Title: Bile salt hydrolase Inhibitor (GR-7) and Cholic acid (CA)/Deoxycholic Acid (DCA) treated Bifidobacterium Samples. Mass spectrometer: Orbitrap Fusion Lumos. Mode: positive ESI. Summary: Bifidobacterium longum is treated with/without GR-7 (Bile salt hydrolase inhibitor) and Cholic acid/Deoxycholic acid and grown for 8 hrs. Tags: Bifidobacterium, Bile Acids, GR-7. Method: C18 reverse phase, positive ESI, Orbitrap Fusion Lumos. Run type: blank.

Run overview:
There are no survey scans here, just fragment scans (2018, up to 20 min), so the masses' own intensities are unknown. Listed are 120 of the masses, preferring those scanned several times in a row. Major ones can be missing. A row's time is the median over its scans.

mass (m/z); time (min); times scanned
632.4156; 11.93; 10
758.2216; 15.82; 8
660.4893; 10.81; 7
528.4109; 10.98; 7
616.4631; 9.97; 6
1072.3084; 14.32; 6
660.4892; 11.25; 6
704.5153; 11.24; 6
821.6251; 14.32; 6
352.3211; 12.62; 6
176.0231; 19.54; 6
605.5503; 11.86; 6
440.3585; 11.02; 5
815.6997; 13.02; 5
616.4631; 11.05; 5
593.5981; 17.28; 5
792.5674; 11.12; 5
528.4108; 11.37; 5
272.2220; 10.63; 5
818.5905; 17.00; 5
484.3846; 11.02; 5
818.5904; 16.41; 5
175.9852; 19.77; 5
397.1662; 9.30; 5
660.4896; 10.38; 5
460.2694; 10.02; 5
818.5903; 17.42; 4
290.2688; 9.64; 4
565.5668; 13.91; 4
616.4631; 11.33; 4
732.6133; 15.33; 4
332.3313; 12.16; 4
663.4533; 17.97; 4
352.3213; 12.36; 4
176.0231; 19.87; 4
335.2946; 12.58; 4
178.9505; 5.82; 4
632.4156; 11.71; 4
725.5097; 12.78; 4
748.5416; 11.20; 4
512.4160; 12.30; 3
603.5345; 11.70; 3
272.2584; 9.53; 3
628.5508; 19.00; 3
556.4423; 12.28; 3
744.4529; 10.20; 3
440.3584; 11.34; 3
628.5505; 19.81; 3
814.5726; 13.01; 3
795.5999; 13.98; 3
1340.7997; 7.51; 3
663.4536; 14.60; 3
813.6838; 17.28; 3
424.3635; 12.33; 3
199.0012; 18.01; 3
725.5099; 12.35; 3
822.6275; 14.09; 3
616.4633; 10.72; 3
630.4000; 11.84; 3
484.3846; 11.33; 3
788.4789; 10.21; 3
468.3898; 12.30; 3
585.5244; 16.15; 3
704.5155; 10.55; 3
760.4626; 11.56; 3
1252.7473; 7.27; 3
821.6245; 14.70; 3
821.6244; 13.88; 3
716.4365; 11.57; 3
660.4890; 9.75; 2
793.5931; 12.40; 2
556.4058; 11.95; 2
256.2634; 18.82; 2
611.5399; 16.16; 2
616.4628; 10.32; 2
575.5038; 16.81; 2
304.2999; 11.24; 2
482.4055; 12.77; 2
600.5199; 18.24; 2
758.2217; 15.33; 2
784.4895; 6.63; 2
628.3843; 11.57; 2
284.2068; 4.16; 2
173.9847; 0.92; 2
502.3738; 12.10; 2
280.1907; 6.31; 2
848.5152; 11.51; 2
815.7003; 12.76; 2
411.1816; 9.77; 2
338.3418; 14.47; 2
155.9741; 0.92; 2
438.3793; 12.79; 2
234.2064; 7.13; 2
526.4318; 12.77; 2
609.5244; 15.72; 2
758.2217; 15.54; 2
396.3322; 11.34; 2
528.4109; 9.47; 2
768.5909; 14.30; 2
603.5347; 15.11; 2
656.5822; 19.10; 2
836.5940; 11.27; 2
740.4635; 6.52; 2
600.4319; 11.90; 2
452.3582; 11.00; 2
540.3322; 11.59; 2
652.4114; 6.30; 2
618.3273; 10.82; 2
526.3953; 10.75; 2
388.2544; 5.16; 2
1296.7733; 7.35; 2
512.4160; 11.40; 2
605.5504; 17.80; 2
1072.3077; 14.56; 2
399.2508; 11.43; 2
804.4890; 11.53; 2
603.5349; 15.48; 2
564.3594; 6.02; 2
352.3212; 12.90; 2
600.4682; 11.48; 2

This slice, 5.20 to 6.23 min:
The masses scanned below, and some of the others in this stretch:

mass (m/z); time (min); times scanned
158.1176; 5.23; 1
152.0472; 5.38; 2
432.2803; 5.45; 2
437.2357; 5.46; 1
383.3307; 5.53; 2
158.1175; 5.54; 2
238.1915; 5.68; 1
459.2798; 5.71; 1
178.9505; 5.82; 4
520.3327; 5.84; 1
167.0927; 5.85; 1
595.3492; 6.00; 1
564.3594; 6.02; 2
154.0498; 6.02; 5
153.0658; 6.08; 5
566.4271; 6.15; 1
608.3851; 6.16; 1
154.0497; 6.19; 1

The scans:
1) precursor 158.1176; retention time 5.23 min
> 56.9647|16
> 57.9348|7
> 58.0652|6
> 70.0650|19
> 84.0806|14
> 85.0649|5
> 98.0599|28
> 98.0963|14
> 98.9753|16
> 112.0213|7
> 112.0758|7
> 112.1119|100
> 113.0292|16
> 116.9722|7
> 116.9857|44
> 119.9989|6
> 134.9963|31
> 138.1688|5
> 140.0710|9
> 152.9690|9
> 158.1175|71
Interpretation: Likely formula C8H15NO2 ([M+H]+, ion C8H16NO2+).
Peak formulas, by exact mass:
- m/z 158.1175 C8H16NO2+ (precursor)
- m/z 112.1119 C7H14N+ loss of CH2O2
- m/z 112.0758 C6H10NO+ loss of C2H6O
- m/z 98.0963 C6H12N+ loss of C2H4O2
- m/z 98.0599 C5H8NO+ loss of C3H8O
- m/z 85.0649 C5H9O+ loss of C3H7NO
- m/z 84.0806 C5H10N+ loss of C3H6O2
- m/z 70.0650 C4H8N+ loss of C4H8O2
- m/z 58.0652 C3H8N+ loss of C5H8O2

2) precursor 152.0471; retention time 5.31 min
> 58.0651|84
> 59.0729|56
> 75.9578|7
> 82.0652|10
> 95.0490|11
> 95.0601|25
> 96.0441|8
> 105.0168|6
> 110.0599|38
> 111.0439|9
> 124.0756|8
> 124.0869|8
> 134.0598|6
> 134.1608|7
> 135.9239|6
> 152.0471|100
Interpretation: Fragments with one fitting formula: 111.0439 C6H7O2+, 95.0490 C6H7O+, 58.0651 C3H8N+.

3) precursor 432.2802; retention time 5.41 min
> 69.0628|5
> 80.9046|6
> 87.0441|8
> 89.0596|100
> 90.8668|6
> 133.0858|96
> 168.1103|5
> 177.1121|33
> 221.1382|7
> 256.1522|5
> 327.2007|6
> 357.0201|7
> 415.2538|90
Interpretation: Likely Nonaethylene glycol, OCCOCCOCCOCCOCCOCCOCCOCCOCCO (C18H38O10, [M+NH4]+). Likely class: Organooxygen compounds.
Peak formulas, by exact mass:
- m/z 415.2538 C18H39O10+ loss of NH3
- m/z 327.2007 C14H31O8+ from *OCCOCCOCCOCCOCCOCCOCCO
- m/z 221.1382 C10H21O5+ from *CCOCCOCCOCCOCCO
- m/z 177.1121 C8H17O4+ from *CCOCCOCCOCCO
- m/z 133.0858 C6H13O3+ from *CCOCCOCCO
- m/z 89.0596 C4H9O2+ from *CCOCCO
- m/z 87.0441 C4H7O2+
Chance of each structure for C18H38O10 [M+NH4]+:
- Nonaethylene glycol, OCCOCCOCCOCCOCCOCCOCCOCCOCCO, p=87%
- other, p=13%

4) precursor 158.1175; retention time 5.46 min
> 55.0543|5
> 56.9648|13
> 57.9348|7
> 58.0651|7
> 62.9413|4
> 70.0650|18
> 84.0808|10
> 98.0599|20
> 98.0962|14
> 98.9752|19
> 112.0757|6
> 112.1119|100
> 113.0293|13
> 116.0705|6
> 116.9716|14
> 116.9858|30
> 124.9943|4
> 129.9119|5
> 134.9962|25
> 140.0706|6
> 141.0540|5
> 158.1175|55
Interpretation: Likely formula C8H15NO2 ([M+H]+, ion C8H16NO2+). Likely class: Carboxylic acids and derivatives.
Peak formulas, by exact mass:
- m/z 158.1175 C8H16NO2+ (precursor)
- m/z 116.0705 C5H10NO2+ loss of C3H6
- m/z 112.1119 C7H14N+ loss of CH2O2
- m/z 112.0757 C6H10NO+ loss of C2H6O
- m/z 98.0962 C6H12N+ loss of C2H4O2
- m/z 98.0599 C5H8NO+ loss of C3H8O
- m/z 84.0808 C5H10N+ loss of C3H6O2
- m/z 70.0650 C4H8N+ loss of C4H8O2
- m/z 58.0651 C3H8N+ loss of C5H8O2
- m/z 55.0543 C4H7+ loss of C4H9NO2

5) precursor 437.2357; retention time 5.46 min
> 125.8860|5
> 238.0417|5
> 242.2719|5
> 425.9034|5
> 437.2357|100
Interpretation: Appears at about the same time as scan 3, and together they fit one molecule, C18H38O10, as [M+NH4]+ there and [M+Na]+ here. The ion is then C18H38NaO10+.

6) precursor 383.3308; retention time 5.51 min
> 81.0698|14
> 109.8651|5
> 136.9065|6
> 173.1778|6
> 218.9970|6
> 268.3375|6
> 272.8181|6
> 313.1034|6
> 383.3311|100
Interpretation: The ion is C27H43O+. This scan alone may not settle the call.

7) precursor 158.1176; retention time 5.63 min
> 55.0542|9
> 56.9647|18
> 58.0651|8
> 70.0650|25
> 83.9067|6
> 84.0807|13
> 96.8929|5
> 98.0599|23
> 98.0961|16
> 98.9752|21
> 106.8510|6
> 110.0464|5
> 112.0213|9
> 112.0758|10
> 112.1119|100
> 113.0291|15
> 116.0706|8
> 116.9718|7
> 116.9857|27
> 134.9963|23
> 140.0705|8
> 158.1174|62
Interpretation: Likely formula C8H15NO2 ([M+H]+, ion C8H16NO2+).
Peak formulas, by exact mass:
- m/z 158.1174 C8H16NO2+ (precursor)
- m/z 116.0706 C5H10NO2+ loss of C3H6
- m/z 112.1119 C7H14N+ loss of CH2O2
- m/z 112.0758 C6H10NO+ loss of C2H6O
- m/z 98.0961 C6H12N+ loss of C2H4O2
- m/z 98.0599 C5H8NO+ loss of C3H8O
- m/z 84.0807 C5H10N+ loss of C3H6O2
- m/z 70.0650 C4H8N+ loss of C4H8O2
- m/z 58.0651 C3H8N+ loss of C5H8O2
- m/z 55.0542 C4H7+ loss of C4H9NO2

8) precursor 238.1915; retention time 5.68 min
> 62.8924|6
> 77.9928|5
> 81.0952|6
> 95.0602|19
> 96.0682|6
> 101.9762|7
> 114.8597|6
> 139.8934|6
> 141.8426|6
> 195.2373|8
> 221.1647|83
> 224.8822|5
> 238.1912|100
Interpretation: Likely formula C13H23N3O ([M+H]+, ion C13H24N3O+).
Peak formulas, by exact mass:
- m/z 238.1912 C13H24N3O+ (precursor)
- m/z 221.1647 C13H21N2O+ loss of NH3
- m/z 95.0602 C5H7N2+ loss of C8H17NO

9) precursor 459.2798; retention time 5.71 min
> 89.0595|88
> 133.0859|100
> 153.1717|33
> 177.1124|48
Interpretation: [M+H]+ of C20H42O11; best candidate, uncertain: decaethylene glycol, OCCOCCOCCOCCOCCOCCOCCOCCOCCOCCO.
Peak formulas, by exact mass:
- m/z 177.1124 C8H17O4+
- m/z 133.0859 C6H13O3+
- m/z 89.0595 C4H9O2+
Chance of each structure for C20H42O11 [M+H]+:
- decaethylene glycol, OCCOCCOCCOCCOCCOCCOCCOCCOCCOCCO, p=68%
- other, p=32%

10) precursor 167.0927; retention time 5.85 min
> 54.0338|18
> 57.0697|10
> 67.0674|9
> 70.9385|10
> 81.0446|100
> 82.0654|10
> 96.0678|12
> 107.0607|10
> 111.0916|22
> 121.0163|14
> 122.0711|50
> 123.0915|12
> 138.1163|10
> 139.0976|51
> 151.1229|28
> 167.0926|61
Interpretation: [M+H]+ of C7H10N4O; best candidate, uncertain: 4-amino-5-formamidomethyl-2-methylpyrimidine, Cc1ncc(CNC=O)c(N)n1.
Peak formulas, by exact mass:
- m/z 167.0926 C7H11N4O+ (precursor)
- m/z 139.0976 C6H11N4+ loss of CO
- m/z 122.0711 C6H8N3+ loss of CH3NO
- m/z 111.0916 C6H11N2+ loss of CN2O
- m/z 107.0607 C6H7N2+ loss of CH4N2O
- m/z 82.0654 C5H8N+ loss of C2H3N3O
- m/z 81.0446 C4H5N2+ loss of C3H6N2O
- m/z 57.0697 C4H9+ loss of C3H2N4O
- m/z 54.0338 C3H4N+ loss of C4H7N3O
Chance of each structure for C7H10N4O [M+H]+:
- 4-amino-5-formamidomethyl-2-methylpyrimidine, Cc1ncc(CNC=O)c(N)n1, p=61%
- other, p=39%

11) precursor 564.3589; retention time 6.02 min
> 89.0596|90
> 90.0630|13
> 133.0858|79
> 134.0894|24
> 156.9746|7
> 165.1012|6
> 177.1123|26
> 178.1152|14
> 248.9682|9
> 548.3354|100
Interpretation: The ion is C24H54NO13+. Likely class: Organooxygen compounds. This scan alone may not settle the call.
Peak formulas, by exact mass:
- m/z 177.1123 C8H17O4+
- m/z 133.0858 C6H13O3+
- m/z 89.0596 C4H9O2+

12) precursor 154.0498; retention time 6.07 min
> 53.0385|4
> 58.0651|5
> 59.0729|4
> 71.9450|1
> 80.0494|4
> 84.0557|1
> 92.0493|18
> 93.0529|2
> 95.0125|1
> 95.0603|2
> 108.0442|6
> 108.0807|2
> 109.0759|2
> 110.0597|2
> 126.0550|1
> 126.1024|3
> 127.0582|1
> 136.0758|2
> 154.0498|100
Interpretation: Likely formula C7H7NO3 ([M+H]+, ion C7H8NO3+).
Peak formulas, by exact mass:
- m/z 154.0498 C7H8NO3+ (precursor)
- m/z 126.0550 C6H8NO2+ loss of CO
- m/z 110.0597 C6H8NO+ loss of CO2
- m/z 108.0442 C6H6NO+ loss of CH2O2
- m/z 95.0125 C5H3O2+ loss of C2H5NO
- m/z 92.0493 C6H6N+ loss of CH2O3
- m/z 80.0494 C5H6N+ loss of C2H2O3
- m/z 53.0385 C4H5+ loss of C3H3NO3

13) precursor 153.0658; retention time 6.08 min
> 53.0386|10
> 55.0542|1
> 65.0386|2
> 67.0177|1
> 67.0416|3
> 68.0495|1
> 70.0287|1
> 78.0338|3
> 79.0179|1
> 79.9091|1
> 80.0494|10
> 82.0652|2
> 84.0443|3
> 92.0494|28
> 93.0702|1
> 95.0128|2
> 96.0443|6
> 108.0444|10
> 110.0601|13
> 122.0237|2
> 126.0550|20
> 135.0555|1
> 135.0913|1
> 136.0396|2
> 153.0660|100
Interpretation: [M+H]+ of C7H8N2O2. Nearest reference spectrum N1-Methyl-2-pyridone-5-carboxamide, Cn1cc(C(=N)O)ccc1=O; the fit is partial, so an isomer is as likely. Alternative with the same formula: Cn1ccc(=O)c(C(=N)O)c1.
Peak formulas, by exact mass:
- m/z 153.0660 C7H9N2O2+ (precursor)
- m/z 136.0396 C7H6NO2+ loss of NH3
- m/z 135.0555 C7H7N2O+ loss of H2O
- m/z 122.0237 C6H4NO2+ loss of CH5N
- m/z 110.0601 C6H8NO+ loss of HNCO
- m/z 108.0444 C6H6NO+ loss of CH3NO
- m/z 92.0494 C6H6N+ loss of CH3NO2
- m/z 84.0443 C4H6NO+ loss of C3H3NO
- m/z 82.0652 C5H8N+ loss of C2HNO2
- m/z 80.0494 C5H6N+ loss of C2H3NO2
- m/z 78.0338 C5H4N+ loss of C2H5NO2
- m/z 70.0287 C3H4NO+ loss of C4H5NO
- m/z 68.0495 C4H6N+ loss of C3H3NO2
- m/z 65.0386 C5H5+ loss of C2H4N2O2
- m/z 55.0542 C4H7+ loss of C3H2N2O2
- m/z 53.0386 C4H5+ loss of C3H4N2O2

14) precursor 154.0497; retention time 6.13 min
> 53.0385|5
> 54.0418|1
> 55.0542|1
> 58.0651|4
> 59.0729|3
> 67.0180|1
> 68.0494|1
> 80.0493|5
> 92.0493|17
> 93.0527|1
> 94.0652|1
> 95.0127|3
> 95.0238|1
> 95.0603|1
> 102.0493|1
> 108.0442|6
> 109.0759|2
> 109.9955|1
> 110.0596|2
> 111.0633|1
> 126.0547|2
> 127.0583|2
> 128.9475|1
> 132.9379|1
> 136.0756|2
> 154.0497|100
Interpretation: Likely formula C7H7NO3 ([M+H]+, ion C7H8NO3+).
Peak formulas, by exact mass:
- m/z 154.0497 C7H8NO3+ (precursor)
- m/z 126.0547 C6H8NO2+ loss of CO
- m/z 110.0596 C6H8NO+ loss of CO2
- m/z 108.0442 C6H6NO+ loss of CH2O2
- m/z 95.0127 C5H3O2+ loss of C2H5NO
- m/z 92.0493 C6H6N+ loss of CH2O3
- m/z 80.0493 C5H6N+ loss of C2H2O3
- m/z 68.0494 C4H6N+ loss of C3H2O3
- m/z 67.0180 C4H3O+ loss of C3H5NO2
- m/z 55.0542 C4H7+ loss of C3HNO3
- m/z 53.0385 C4H5+ loss of C3H3NO3

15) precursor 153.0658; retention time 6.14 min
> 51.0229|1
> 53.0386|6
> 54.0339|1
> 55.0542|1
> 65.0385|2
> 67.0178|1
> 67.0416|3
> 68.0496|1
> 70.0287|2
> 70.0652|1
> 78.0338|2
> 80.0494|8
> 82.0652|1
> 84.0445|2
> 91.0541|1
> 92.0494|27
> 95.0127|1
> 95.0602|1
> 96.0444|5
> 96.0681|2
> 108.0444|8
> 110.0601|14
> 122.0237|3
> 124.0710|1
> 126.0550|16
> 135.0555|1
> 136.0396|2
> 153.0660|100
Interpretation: [M+H]+ of C7H8N2O2. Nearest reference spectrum N1-Methyl-2-pyridone-5-carboxamide, Cn1cc(C(=N)O)ccc1=O; the fit is partial, so an isomer is as likely.
Peak formulas, by exact mass:
- m/z 153.0660 C7H9N2O2+ (precursor)
- m/z 136.0396 C7H6NO2+ loss of NH3
- m/z 135.0555 C7H7N2O+ loss of H2O
- m/z 122.0237 C6H4NO2+ loss of CH5N
- m/z 110.0601 C6H8NO+ loss of HNCO
- m/z 108.0444 C6H6NO+ loss of CH3NO
- m/z 92.0494 C6H6N+ loss of CH3NO2
- m/z 84.0445 C4H6NO+ loss of C3H3NO
- m/z 82.0652 C5H8N+ loss of C2HNO2
- m/z 80.0494 C5H6N+ loss of C2H3NO2
- m/z 78.0338 C5H4N+ loss of C2H5NO2
- m/z 70.0287 C3H4NO+ loss of C4H5NO
- m/z 68.0496 C4H6N+ loss of C3H3NO2
- m/z 65.0385 C5H5+ loss of C2H4N2O2
- m/z 55.0542 C4H7+ loss of C3H2N2O2
- m/z 53.0386 C4H5+ loss of C3H4N2O2
- m/z 51.0229 C4H3+ loss of C3H6N2O2

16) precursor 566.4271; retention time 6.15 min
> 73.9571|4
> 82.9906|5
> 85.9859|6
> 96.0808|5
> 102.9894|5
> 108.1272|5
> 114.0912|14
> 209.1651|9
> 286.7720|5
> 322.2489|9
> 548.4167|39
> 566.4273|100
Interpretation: Neutral losses: H2O to 548.4167. Fragments with one fitting formula: 114.0912 C6H12NO+, 96.0808 C6H10N+.

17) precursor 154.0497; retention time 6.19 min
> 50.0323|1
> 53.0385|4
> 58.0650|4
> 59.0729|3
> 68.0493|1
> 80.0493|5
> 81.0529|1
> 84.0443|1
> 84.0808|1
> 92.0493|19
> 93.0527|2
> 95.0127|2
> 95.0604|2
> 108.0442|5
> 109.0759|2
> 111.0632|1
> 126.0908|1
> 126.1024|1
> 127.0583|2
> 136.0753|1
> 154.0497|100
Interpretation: Likely formula C7H7NO3 ([M+H]+, ion C7H8NO3+).
Peak formulas, by exact mass:
- m/z 154.0497 C7H8NO3+ (precursor)
- m/z 108.0442 C6H6NO+ loss of CH2O2
- m/z 95.0127 C5H3O2+ loss of C2H5NO
- m/z 92.0493 C6H6N+ loss of CH2O3
- m/z 84.0443 C4H6NO+ loss of C3H2O2
- m/z 80.0493 C5H6N+ loss of C2H2O3
- m/z 68.0493 C4H6N+ loss of C3H2O3
- m/z 53.0385 C4H5+ loss of C3H3NO3

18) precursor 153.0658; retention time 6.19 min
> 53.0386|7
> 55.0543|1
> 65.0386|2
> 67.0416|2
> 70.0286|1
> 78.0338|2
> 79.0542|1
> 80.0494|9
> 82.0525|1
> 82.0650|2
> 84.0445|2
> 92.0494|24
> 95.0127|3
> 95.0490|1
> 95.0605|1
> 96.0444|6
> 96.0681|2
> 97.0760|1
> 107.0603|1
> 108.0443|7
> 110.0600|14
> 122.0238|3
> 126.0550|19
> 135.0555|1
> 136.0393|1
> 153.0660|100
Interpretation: Formula C7H8N2O2, ion [M+H]+. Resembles N1-Methyl-2-pyridone-5-carboxamide (Cn1cc(C(=N)O)ccc1=O) but not peak for peak; possibly an isomer.
Peak formulas, by exact mass:
- m/z 153.0660 C7H9N2O2+ (precursor)
- m/z 136.0393 C7H6NO2+ loss of NH3
- m/z 135.0555 C7H7N2O+ loss of H2O
- m/z 122.0238 C6H4NO2+ loss of CH5N
- m/z 110.0600 C6H8NO+ loss of HNCO
- m/z 108.0443 C6H6NO+ loss of CH3NO
- m/z 92.0494 C6H6N+ loss of CH3NO2
- m/z 84.0445 C4H6NO+ loss of C3H3NO
- m/z 82.0650 C5H8N+ loss of C2HNO2
- m/z 80.0494 C5H6N+ loss of C2H3NO2
- m/z 78.0338 C5H4N+ loss of C2H5NO2
- m/z 70.0286 C3H4NO+ loss of C4H5NO
- m/z 65.0386 C5H5+ loss of C2H4N2O2
- m/z 55.0543 C4H7+ loss of C3H2N2O2
- m/z 53.0386 C4H5+ loss of C3H4N2O2

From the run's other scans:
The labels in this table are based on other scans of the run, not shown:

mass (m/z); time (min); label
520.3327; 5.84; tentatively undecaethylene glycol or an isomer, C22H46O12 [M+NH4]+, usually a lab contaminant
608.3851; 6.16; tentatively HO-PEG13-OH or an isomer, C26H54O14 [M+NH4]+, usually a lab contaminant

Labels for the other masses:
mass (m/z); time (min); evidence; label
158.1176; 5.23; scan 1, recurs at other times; probably C8H15NO2 [M+H]+ (perhaps background, or a peak's tail)
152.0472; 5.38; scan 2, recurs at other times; unlabelled (perhaps background, or a peak's tail)
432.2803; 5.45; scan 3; likely Nonaethylene glycol, C18H38O10 [M+NH4]+, usually a lab contaminant
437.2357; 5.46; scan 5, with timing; probably [M+Na]+ of the molecule that gives 432.2803 (likely Nonaethylene glycol), usually a lab contaminant
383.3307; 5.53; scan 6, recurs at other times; probably C27H43O+ (perhaps background, or a peak's tail)
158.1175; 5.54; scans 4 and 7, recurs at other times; probably C8H15NO2 [M+H]+ (perhaps background, or a peak's tail)
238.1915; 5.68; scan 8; probably C13H23N3O [M+H]+
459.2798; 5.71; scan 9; tentatively decaethylene glycol, C20H42O11 [M+H]+, usually a lab contaminant
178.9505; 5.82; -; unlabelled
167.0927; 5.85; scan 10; tentatively 4-amino-5-formamidomethyl-2-methylpyrimidine, C7H10N4O [M+H]+
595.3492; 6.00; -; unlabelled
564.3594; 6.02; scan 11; probably C24H54NO13+, in a PEG-type series, so probably a contaminant
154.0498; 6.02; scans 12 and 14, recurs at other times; probably C7H7NO3 [M+H]+ (perhaps background, or a peak's tail)
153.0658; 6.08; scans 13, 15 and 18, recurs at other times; tentatively N1-Methyl-2-pyridone-5-carboxamide or an isomer, C7H8N2O2 [M+H]+ (perhaps background, or a peak's tail)
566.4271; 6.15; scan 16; unlabelled
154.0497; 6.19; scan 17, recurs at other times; probably C7H7NO3 [M+H]+ (perhaps background, or a peak's tail)

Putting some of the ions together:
- At 5.45 min, 2 masses probably come from one molecule, likely Nonaethylene glycol (C18H38O10), usually a lab contaminant: 432.2803 [M+NH4]+ and 437.2357 [M+Na]+.